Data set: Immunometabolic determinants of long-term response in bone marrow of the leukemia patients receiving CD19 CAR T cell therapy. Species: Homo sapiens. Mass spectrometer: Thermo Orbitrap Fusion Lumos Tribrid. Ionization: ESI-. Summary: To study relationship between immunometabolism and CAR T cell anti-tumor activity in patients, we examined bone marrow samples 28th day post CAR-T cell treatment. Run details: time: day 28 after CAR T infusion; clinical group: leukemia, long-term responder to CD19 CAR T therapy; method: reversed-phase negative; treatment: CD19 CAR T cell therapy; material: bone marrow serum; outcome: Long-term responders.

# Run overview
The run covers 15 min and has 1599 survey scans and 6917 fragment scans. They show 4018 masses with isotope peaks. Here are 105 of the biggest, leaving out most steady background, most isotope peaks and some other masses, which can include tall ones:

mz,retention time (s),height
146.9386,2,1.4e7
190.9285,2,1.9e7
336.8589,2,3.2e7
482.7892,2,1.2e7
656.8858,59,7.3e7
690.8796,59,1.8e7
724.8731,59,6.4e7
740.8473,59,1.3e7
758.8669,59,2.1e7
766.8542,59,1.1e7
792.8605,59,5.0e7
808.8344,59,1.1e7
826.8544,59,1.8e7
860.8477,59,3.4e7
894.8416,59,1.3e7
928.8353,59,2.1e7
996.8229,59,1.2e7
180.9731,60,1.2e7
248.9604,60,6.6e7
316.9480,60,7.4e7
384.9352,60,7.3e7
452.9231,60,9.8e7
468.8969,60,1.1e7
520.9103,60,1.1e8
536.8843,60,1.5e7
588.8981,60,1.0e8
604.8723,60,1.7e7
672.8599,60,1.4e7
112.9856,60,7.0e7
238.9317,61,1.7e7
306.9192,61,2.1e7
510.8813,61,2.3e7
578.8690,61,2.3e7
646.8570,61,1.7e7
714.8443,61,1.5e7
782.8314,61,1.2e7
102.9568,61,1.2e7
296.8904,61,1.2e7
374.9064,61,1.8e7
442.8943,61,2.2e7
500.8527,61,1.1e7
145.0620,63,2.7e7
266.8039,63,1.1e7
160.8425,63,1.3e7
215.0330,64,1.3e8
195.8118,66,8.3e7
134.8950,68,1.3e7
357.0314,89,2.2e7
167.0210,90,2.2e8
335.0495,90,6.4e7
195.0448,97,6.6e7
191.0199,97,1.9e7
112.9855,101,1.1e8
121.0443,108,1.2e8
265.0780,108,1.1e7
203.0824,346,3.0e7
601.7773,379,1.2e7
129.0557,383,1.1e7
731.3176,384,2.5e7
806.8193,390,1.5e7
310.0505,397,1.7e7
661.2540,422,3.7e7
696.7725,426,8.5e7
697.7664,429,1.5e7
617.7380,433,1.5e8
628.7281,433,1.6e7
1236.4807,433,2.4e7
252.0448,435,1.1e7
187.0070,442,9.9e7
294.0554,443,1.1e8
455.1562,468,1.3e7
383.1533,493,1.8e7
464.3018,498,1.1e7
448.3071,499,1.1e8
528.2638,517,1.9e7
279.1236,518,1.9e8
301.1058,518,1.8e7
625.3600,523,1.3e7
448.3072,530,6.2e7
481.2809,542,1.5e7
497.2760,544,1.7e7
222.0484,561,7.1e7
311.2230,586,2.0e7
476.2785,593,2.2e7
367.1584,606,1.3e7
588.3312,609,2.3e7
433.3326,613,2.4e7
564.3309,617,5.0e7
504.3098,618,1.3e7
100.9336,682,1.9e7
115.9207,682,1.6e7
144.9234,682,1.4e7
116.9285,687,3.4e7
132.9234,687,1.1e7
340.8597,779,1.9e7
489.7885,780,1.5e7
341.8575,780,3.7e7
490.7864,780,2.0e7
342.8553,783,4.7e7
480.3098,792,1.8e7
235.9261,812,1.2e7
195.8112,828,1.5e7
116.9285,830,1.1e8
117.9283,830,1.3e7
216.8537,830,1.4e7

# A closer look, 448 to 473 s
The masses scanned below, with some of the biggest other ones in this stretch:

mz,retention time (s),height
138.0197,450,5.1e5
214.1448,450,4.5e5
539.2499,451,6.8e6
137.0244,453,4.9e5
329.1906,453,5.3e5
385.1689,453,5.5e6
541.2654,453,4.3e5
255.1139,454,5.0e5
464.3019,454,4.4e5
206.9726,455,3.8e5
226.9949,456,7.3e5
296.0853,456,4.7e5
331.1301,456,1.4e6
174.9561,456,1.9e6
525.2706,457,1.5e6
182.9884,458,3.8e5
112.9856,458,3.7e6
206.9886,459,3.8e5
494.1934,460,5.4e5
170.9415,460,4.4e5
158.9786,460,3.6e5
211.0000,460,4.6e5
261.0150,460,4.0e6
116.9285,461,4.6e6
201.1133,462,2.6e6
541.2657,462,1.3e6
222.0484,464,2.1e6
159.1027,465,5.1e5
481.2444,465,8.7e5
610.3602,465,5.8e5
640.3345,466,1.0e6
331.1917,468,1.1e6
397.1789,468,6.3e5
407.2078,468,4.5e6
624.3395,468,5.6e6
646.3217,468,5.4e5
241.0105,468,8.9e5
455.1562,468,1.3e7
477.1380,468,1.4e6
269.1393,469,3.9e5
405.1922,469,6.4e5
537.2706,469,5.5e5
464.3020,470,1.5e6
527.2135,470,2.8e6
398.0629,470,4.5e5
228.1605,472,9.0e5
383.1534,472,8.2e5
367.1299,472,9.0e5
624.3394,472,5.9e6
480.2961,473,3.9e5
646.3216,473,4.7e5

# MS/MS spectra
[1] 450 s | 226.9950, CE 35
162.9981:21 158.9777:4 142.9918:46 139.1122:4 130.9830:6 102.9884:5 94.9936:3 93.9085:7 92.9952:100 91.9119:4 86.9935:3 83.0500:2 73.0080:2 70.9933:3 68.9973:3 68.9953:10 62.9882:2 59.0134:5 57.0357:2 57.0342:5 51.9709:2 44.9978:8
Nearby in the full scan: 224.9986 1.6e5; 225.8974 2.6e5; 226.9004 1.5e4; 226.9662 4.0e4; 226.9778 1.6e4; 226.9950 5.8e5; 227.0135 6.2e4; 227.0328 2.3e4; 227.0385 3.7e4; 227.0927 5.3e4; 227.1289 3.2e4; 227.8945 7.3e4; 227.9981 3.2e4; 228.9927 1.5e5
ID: Ion formula C5H2F7O2-; adduct and structure open.
Peaks: 44.9978 = CHO2- loss of C4HF7; 68.9953 = CF3- loss of C4H2F4O2; 92.9952 = C3F3- loss of C2H2F4O2; 142.9918 = C4F5- loss of CH2F2O2; 162.9981 = C4HF6- loss of CHFO2

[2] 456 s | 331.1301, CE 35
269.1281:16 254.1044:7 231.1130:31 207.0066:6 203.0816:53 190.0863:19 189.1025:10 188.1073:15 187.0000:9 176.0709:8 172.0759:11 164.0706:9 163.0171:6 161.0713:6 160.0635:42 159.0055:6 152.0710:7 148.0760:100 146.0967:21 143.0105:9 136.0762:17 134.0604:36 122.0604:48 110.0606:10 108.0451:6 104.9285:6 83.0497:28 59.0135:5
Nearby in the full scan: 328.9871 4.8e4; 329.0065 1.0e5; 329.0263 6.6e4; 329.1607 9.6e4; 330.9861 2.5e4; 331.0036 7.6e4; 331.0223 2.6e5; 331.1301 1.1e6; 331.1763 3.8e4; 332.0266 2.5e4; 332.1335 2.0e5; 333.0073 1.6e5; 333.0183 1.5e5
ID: Likely formula C17H20N2O5 ([M-H]-, ion C17H19N2O5-).
Peaks: 59.0135 = C2H3O2-; 83.0497 = C5H7O-; 108.0451 = C6H6NO-; 110.0606 = C6H8NO-; 122.0604 = C7H8NO-; 134.0604 = C8H8NO- loss of C9H11NO4; 136.0762 = C8H10NO- loss of C9H9NO4; 146.0967 = C10H12N- loss of C7H7NO5; 148.0760 = C9H10NO- loss of C8H9NO4; 152.0710 = C8H10NO2- loss of C9H9NO3; 160.0635 = C9H8N2O-•; 161.0713 = C9H9N2O- loss of C8H10O4; 164.0706 = C9H10NO2- loss of C8H9NO3; 172.0759 = C11H10NO- loss of C6H9NO4; 176.0709 = C10H10NO2- loss of C7H9NO3; 188.1073 = C12H14NO- loss of C5H5NO4; 189.1025 = C11H13N2O- loss of C6H6O4; 190.0863 = C11H12NO2- loss of C6H7NO3; 203.0816 = C11H11N2O2- loss of C6H8O3; 231.1130 = C13H15N2O2- loss of C4H4O3; 269.1281 = C16H17N2O2- loss of CH2O3

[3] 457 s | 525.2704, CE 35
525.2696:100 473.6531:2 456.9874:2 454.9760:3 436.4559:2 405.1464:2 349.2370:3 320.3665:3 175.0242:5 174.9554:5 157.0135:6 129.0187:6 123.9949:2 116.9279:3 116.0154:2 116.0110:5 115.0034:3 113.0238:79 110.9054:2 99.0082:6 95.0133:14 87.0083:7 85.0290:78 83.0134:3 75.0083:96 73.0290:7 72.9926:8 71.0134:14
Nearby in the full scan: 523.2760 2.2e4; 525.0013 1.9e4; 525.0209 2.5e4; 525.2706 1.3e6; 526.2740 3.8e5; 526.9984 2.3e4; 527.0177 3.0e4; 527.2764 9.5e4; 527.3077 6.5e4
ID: Likely formula C27H42O10 ([M-H]-, ion C27H41O10-).
Peaks: 71.0134 = C3H3O2-; 72.9926 = C2HO3-; 73.0290 = C3H5O2-; 75.0083 = C2H3O3-; 85.0290 = C4H5O2-; 87.0083 = C3H3O3-; 95.0133 = C5H3O2-; 99.0082 = C4H3O3-; 113.0238 = C5H5O3-; 129.0187 = C5H5O4-; 157.0135 = C6H5O5-; 175.0242 = C6H7O6-; 525.2696 = C27H41O10- (precursor)

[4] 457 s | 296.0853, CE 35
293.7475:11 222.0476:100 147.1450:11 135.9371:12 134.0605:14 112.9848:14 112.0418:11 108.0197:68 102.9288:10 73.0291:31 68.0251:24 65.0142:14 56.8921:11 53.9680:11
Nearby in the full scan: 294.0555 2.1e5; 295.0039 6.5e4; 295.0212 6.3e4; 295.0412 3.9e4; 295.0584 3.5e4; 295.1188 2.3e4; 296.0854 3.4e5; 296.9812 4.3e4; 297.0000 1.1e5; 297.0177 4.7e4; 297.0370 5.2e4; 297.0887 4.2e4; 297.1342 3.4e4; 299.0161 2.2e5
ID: Best ion formula, uncertain: C13H12F2N3O3-.
Peaks: 65.0142 = C3HN2-; 73.0291 = C3H5O2-; 108.0197 = C4H2N3O- loss of C9H10F2O2; 112.0418 = C2H7FNO3- loss of C11H5FN2; 134.0605 = C8H8NO- loss of C5H4F2N2O2; 222.0476 = C10H6F2N3O- loss of C3H6O2

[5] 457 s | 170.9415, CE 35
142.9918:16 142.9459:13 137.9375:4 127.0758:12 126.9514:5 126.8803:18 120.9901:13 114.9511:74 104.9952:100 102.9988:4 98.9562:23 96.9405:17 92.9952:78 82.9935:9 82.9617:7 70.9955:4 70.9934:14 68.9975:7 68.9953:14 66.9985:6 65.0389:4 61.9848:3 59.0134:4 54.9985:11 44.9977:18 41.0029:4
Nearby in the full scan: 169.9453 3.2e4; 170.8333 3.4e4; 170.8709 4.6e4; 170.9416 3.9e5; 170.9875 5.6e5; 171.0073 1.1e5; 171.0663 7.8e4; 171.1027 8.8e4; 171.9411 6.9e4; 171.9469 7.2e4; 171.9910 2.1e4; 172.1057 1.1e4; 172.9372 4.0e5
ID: No confident match or formula. The spectrum may be mixed.

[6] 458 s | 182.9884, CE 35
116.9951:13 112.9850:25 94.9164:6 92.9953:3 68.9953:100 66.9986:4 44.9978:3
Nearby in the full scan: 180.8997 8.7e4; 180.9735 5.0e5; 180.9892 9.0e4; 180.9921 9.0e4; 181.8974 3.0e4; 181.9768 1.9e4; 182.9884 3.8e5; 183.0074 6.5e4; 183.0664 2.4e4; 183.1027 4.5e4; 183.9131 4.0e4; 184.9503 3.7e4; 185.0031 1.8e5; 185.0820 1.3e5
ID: Best ion formula, uncertain: C3HF6O2-. The call may need more than this one scan.
Peaks: 68.9953 = CF3- loss of C2HF3O2; 112.9850 = C2F3O2- loss of CHF3

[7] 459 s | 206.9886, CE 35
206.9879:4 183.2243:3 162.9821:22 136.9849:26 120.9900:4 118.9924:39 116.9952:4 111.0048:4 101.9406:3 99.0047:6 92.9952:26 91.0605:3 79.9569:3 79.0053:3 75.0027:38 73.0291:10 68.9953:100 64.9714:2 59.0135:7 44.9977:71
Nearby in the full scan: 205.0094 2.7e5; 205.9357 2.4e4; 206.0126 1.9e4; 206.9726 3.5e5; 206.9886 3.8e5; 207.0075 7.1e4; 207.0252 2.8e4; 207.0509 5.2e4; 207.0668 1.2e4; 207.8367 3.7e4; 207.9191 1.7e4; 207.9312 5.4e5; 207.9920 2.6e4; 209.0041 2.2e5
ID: Likely Hexafluoroacetylacetone, O=C(CC(=O)C(F)(F)F)C(F)(F)F (C5H2F6O2, [M-H]-). The spectrum may be mixed.
Possible structures for C5H2F6O2 [M-H]- (probability): Hexafluoroacetylacetone, O=C(CC(=O)C(F)(F)F)C(F)(F)F: 74%; not listed: 26%
Peaks: 44.9977 = CHO2- loss of C4F6; 68.9953 = CF3- loss of C4HF3O2; 92.9952 = C3F3- loss of C2HF3O2; 99.0047 = C5HF2-; 116.9952 = C5F3-; 118.9924 = C2F5- loss of C3HFO2; 136.9849 = C4F3O2- from *C(=O)CC(=O)C(F)(F)F; 162.9821 = C3F5O2- loss of C2HF; 206.9879 = C5HF6O2- (precursor)

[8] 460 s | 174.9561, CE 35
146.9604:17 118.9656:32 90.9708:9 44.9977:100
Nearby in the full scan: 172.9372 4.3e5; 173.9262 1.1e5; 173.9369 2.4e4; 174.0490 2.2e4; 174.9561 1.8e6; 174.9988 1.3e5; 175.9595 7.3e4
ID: Reads as inorganic or metal-containing ion.

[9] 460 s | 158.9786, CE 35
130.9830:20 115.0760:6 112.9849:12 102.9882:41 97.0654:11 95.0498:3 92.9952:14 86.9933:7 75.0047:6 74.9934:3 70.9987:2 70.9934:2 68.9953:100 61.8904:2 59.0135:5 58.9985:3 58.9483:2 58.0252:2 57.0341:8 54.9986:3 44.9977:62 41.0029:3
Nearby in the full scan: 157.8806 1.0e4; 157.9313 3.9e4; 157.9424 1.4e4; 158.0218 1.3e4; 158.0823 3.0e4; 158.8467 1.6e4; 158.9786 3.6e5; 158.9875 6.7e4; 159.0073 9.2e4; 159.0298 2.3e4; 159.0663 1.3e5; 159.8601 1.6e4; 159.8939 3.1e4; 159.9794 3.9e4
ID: Likely magnesium adduct ion: MgC4H2NO3Na-.

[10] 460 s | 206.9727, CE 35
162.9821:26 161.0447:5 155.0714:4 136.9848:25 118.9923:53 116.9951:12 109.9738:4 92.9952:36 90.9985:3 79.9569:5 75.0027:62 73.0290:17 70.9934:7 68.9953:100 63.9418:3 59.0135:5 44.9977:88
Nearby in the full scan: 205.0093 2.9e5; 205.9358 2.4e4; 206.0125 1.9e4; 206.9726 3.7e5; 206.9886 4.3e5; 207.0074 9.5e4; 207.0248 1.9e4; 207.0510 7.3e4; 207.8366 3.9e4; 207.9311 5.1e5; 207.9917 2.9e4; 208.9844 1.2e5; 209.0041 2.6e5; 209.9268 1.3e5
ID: Not annotated. The spectrum may be mixed.

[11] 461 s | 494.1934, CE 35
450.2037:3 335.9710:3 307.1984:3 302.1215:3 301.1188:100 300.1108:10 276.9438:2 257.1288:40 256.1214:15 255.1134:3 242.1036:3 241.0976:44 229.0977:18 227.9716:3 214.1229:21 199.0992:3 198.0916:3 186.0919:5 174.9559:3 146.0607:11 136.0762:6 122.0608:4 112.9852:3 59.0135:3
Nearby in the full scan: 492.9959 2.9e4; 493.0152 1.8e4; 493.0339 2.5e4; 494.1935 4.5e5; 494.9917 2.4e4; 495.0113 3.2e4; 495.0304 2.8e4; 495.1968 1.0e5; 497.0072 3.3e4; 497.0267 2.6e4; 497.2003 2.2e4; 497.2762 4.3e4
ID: Best ion formula, uncertain: C26H28N3O7-.
Peaks: 122.0608 = C7H8NO-; 136.0762 = C8H10NO-; 146.0607 = C9H8NO-; 186.0919 = C12H12NO-; 214.1229 = C14H16NO-; 229.0977 = C13H13N2O2-; 241.0976 = C14H13N2O2-; 257.1288 = C15H17N2O2-

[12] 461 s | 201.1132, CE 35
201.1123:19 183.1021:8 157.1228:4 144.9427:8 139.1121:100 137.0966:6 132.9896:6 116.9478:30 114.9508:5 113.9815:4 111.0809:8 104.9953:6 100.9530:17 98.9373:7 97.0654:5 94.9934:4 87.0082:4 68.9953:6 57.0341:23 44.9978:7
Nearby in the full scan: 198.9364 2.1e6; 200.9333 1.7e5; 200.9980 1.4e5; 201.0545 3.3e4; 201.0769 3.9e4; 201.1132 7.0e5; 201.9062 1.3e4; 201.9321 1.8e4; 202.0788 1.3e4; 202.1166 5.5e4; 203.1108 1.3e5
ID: Likely formula C10H18O4 ([M-H]-, ion C10H17O4-). Class: Fatty Acyls.
Peaks: 44.9978 = CHO2- loss of C9H16O2; 57.0341 = C3H5O- loss of C7H12O3; 97.0654 = C6H9O- loss of C4H8O3; 111.0809 = C7H11O- loss of C3H6O3; 137.0966 = C9H13O- loss of CH2O2 + H2O; 139.1121 = C9H15O- loss of CH2O3; 157.1228 = C9H17O2- loss of CO2; 183.1021 = C10H15O3- loss of H2O; 201.1123 = C10H17O4- (precursor)

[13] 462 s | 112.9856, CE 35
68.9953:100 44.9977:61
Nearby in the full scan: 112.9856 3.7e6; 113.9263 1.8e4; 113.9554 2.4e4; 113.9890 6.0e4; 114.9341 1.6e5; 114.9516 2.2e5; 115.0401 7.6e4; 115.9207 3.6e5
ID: Likely Trifluoroacetic acid, O=C(O)C(F)(F)F (C2HF3O2, [M-H]-). Class: Carboxylic acids and derivatives.
Possible structures for C2HF3O2 [M-H]- (probability): Trifluoroacetic acid, O=C(O)C(F)(F)F: 81%; not listed: 19%
Peaks: 68.9953 = CF3- loss of CO2

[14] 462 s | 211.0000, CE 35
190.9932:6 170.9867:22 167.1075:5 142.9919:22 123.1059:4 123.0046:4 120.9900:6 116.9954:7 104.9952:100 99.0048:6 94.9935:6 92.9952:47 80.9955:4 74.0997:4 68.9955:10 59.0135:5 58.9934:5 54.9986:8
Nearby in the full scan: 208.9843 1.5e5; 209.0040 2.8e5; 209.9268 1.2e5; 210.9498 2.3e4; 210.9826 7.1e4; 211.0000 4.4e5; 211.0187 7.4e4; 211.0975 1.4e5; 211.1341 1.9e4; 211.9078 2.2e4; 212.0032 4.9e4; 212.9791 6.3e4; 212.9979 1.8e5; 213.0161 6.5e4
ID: Best ion formula, uncertain: C5H2F7O-.
Peaks: 54.9986 = C3F-; 58.9934 = C2FO- loss of C3H2F6; 68.9955 = CF3- loss of C4H2F4O; 92.9952 = C3F3- loss of C2H2F4O; 104.9952 = C4F3-; 116.9954 = C2HF4O- loss of C3HF3; 142.9919 = C4F5- loss of CH2F2O; 190.9932 = C5HF6O- loss of HF

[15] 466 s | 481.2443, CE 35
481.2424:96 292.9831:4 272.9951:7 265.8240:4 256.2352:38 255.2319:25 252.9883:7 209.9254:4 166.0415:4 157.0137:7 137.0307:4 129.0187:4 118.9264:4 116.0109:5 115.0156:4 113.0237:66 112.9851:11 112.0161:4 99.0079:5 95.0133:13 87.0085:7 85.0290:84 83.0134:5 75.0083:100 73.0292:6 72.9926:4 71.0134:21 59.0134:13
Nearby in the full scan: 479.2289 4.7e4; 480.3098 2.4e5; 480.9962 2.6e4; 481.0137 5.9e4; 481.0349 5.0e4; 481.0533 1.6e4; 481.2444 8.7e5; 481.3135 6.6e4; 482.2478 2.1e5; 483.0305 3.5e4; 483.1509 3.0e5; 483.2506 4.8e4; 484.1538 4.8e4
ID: [M-H]- of C25H38O9; a weak lead is 11-beta-hydroxyandrosterone-3-glucuronide, CC12CC(O)C3C(CCC4CC(OC5OC(C(=O)O)C(O)C(O)C5O)CCC43C)C1CCC2=O or something close to it. Class: Steroids and steroid derivatives.
Possible structures for C25H38O9 [M-H]- (probability): 11-beta-hydroxyandrosterone-3-glucuronide, CC12CC(O)C3C(CCC4CC(OC5OC(C(=O)O)C(O)C(O)C5O)CCC43C)C1CCC2=O: 38%; CC12CCC3C(CCC4CC(OC5OC(C(=O)O)C(O)C(O)C5O)CC(O)C43C)C1CCC2=O: 4%; not listed: 58%
Peaks: 59.0134 = C2H3O2-; 71.0134 = C3H3O2-; 73.0292 = C3H5O2-; 75.0083 = C2H3O3-; 83.0134 = C4H3O2-; 85.0290 = C4H5O2-; 87.0085 = C3H3O3-; 95.0133 = C5H3O2-; 99.0079 = C4H3O3-; 113.0237 = C5H5O3-; 129.0187 = C5H5O4-; 157.0137 = C6H5O5-; 255.2319 = C16H31O2-; 481.2424 = C25H37O9- (precursor)

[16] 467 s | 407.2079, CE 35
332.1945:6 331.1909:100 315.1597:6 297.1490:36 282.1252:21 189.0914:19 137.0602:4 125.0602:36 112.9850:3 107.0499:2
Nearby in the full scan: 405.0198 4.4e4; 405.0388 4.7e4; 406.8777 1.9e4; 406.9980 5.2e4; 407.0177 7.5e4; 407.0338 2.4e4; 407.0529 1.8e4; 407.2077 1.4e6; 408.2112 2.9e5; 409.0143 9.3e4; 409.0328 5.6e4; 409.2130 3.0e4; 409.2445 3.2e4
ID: Tentatively Hydrocortisone, CC12CCC(=O)C=C1CCC1C2C(O)CC2(C)C1CCC2(O)C(=O)CO (C21H30O5, [M+HCOO]-).

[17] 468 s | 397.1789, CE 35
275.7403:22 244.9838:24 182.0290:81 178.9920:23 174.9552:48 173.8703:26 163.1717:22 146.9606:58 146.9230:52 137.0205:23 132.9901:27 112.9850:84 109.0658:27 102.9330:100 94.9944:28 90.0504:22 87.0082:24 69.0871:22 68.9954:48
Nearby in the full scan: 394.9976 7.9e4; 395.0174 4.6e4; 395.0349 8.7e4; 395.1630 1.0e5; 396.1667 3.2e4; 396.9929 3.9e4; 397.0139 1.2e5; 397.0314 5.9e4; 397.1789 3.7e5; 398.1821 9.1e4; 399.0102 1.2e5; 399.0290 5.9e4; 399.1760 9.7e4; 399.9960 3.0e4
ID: Comes out with scan 16, and the two masses fit one molecule, C21H30O5, as [M+HCOO]- there and [M+Cl]- here. From this scan alone: Unknown.

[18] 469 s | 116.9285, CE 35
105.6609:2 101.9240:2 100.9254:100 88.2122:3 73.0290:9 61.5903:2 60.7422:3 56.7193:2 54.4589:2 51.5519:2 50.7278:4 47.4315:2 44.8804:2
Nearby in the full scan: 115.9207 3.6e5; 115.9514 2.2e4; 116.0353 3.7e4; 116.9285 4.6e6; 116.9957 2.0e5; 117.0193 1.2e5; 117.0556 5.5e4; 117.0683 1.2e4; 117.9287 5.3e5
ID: Reads as inorganic or metal-containing ion.

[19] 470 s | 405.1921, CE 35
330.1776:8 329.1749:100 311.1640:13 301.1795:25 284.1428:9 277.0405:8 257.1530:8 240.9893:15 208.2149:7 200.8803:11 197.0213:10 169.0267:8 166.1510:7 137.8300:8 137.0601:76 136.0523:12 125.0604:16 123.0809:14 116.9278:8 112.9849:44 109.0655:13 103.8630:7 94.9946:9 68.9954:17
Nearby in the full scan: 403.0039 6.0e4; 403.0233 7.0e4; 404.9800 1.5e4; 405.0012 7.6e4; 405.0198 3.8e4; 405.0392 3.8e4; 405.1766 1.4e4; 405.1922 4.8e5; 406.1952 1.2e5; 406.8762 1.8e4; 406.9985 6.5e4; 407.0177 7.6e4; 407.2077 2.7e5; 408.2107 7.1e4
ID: Likely formula C21H28O5 ([M+HCOO]-, ion C22H29O7-). Class: Steroids and steroid derivatives.
Peaks: 109.0655 = C7H9O-; 123.0809 = C8H11O-; 125.0604 = C7H9O2-; 136.0523 = C8H8O2-•; 137.0601 = C8H9O2-; 257.1530 = C17H21O2- loss of C5H8O5; 301.1795 = C19H25O3- loss of C3H4O4; 311.1640 = C20H23O3- loss of C2H6O4; 329.1749 = C20H25O4- loss of C2H4O3

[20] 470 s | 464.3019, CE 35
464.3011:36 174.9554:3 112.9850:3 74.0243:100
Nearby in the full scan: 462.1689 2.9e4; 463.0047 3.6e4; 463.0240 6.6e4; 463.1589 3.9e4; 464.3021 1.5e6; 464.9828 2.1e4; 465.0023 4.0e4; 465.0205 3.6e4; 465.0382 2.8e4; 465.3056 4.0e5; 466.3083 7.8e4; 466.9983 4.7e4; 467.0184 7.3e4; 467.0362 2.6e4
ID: Likely formula C26H43NO6 ([M-H]-, ion C26H42NO6-). Class: Steroids and steroid derivatives.
Possible structures for C26H43NO6 [M-H]- (probability): glycohyocholic acid, CC(CCC(=O)NCC(=O)O)C1CCC2C3C(O)C(O)C4CC(O)CCC4(C)C3CCC12C: 9%; glycocholic acid, CC(CCC(=O)NCC(=O)O)C1CCC2C3C(O)CC4CC(O)CCC4(C)C3CC(O)C12C: 6%; CC(CCC(=O)NCC(=O)O)C1CCC2C3CC(O)C4CC(O)CCC4(C)C3CC(O)C12C: 6%; CC(CCC(=O)NCC(=O)O)C1CCC2C3(O)CCC4CC(O)CCC4(C)C3CC(O)C12C: 5%; not listed: 74%
Peaks: 74.0243 = C2H4NO2-; 464.3011 = C26H42NO6- (precursor)

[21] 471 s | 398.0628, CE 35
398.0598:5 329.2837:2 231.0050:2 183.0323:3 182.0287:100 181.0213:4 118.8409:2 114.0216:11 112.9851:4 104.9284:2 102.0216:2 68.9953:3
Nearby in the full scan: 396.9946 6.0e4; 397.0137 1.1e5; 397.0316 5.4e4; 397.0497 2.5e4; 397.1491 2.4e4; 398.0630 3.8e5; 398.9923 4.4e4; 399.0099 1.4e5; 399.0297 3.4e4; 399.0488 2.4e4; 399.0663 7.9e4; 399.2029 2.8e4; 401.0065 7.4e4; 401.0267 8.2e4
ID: Likely formula C16H15F2N3O5S ([M-H]-, ion C16H14F2N3O5S-).
Possible structures for C16H15F2N3O5S [M-H]- (probability): COc1ccnc(CS(=O)(=O)c2nc3ccc(OC(F)F)cc3[nH]2)c1OC: 52%; not listed: 48%
Peaks: 112.9851 = C5H2FS-; 182.0287 = C5H9FNO3S-; 398.0598 = C16H14F2N3O5S- (precursor)

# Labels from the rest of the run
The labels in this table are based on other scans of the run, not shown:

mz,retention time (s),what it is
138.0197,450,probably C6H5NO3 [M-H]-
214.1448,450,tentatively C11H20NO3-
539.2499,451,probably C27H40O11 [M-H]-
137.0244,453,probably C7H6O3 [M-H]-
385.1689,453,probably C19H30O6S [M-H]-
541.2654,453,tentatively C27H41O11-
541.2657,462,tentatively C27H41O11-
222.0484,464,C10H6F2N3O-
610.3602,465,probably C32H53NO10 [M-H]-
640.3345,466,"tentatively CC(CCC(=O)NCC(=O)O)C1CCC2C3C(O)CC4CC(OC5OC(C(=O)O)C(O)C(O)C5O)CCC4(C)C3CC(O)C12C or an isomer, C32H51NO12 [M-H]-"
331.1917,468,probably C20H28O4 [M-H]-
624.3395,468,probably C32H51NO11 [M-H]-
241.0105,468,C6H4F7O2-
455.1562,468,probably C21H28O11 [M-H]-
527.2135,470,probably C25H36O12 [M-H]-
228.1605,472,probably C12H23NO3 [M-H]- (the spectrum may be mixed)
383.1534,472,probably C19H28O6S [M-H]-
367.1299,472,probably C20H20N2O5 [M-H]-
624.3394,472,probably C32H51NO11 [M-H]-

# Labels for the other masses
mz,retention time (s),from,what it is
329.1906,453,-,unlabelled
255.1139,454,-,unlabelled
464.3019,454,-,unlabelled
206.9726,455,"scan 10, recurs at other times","unlabelled (perhaps background, or a peak's tail)"
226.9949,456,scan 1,C5H2F7O2-
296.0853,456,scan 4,tentatively C13H12F2N3O3-
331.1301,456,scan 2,probably C17H20N2O5 [M-H]-
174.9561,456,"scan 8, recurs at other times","probably an inorganic or metal-containing ion (perhaps background, or a peak's tail)"
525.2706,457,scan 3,probably C27H42O10 [M-H]-
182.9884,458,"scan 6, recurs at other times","tentatively C3HF6O2- (perhaps background, or a peak's tail)"
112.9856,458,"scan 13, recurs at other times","likely Trifluoroacetic acid, C2HF3O2 [M-H]-, usually a lab contaminant (perhaps background, or a peak's tail)"
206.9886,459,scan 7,"likely Hexafluoroacetylacetone, C5H2F6O2 [M-H]- (the spectrum may be mixed)"
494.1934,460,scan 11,tentatively C26H28N3O7-
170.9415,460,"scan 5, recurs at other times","unlabelled (perhaps background, or a peak's tail)"
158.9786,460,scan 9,probably a magnesium adduct ion
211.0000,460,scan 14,tentatively C5H2F7O-
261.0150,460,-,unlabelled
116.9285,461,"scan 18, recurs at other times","probably an inorganic or metal-containing ion (perhaps background, or a peak's tail)"
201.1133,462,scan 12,probably C10H18O4 [M-H]-
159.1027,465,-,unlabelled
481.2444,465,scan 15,"tentatively 11-beta-hydroxyandrosterone-3-glucuronide or an isomer, C25H38O9 [M-H]-"
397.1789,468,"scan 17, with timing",probably [M+Cl]- of the molecule that gives 407.2078 (tentatively Hydrocortisone)
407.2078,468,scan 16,"tentatively Hydrocortisone, C21H30O5 [M+HCOO]-"
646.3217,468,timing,probably [M+Na-2H]- of the molecule that gives 624.3395 (C32H51NO11)
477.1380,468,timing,probably [M+Na-2H]- of the molecule that gives 455.1562 (C21H28O11)
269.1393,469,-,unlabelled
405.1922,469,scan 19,probably C21H28O5 [M+HCOO]-
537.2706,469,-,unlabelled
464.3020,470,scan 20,probably C26H43NO6 [M-H]-
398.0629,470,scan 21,probably C16H15F2N3O5S [M-H]-
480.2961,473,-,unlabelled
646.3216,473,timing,probably [M+Na-2H]- of the molecule that gives 624.3394 (C32H51NO11)

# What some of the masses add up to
- At 468 s, 2 masses probably come from one molecule, tentatively Hydrocortisone (C21H30O5): 407.2078 [M+HCOO]- and 397.1789 [M+Cl]-.
- At 468 s, 2 masses probably come from one molecule, C32H51NO11: 624.3395 [M-H]- and 646.3217 [M+Na-2H]-.
- At 468 s, 2 masses probably come from one molecule, C21H28O11: 455.1562 [M-H]- and 477.1380 [M+Na-2H]-.
- At 472 s, 2 masses probably come from one molecule, C32H51NO11: 624.3394 [M-H]- and 646.3216 [M+Na-2H]-.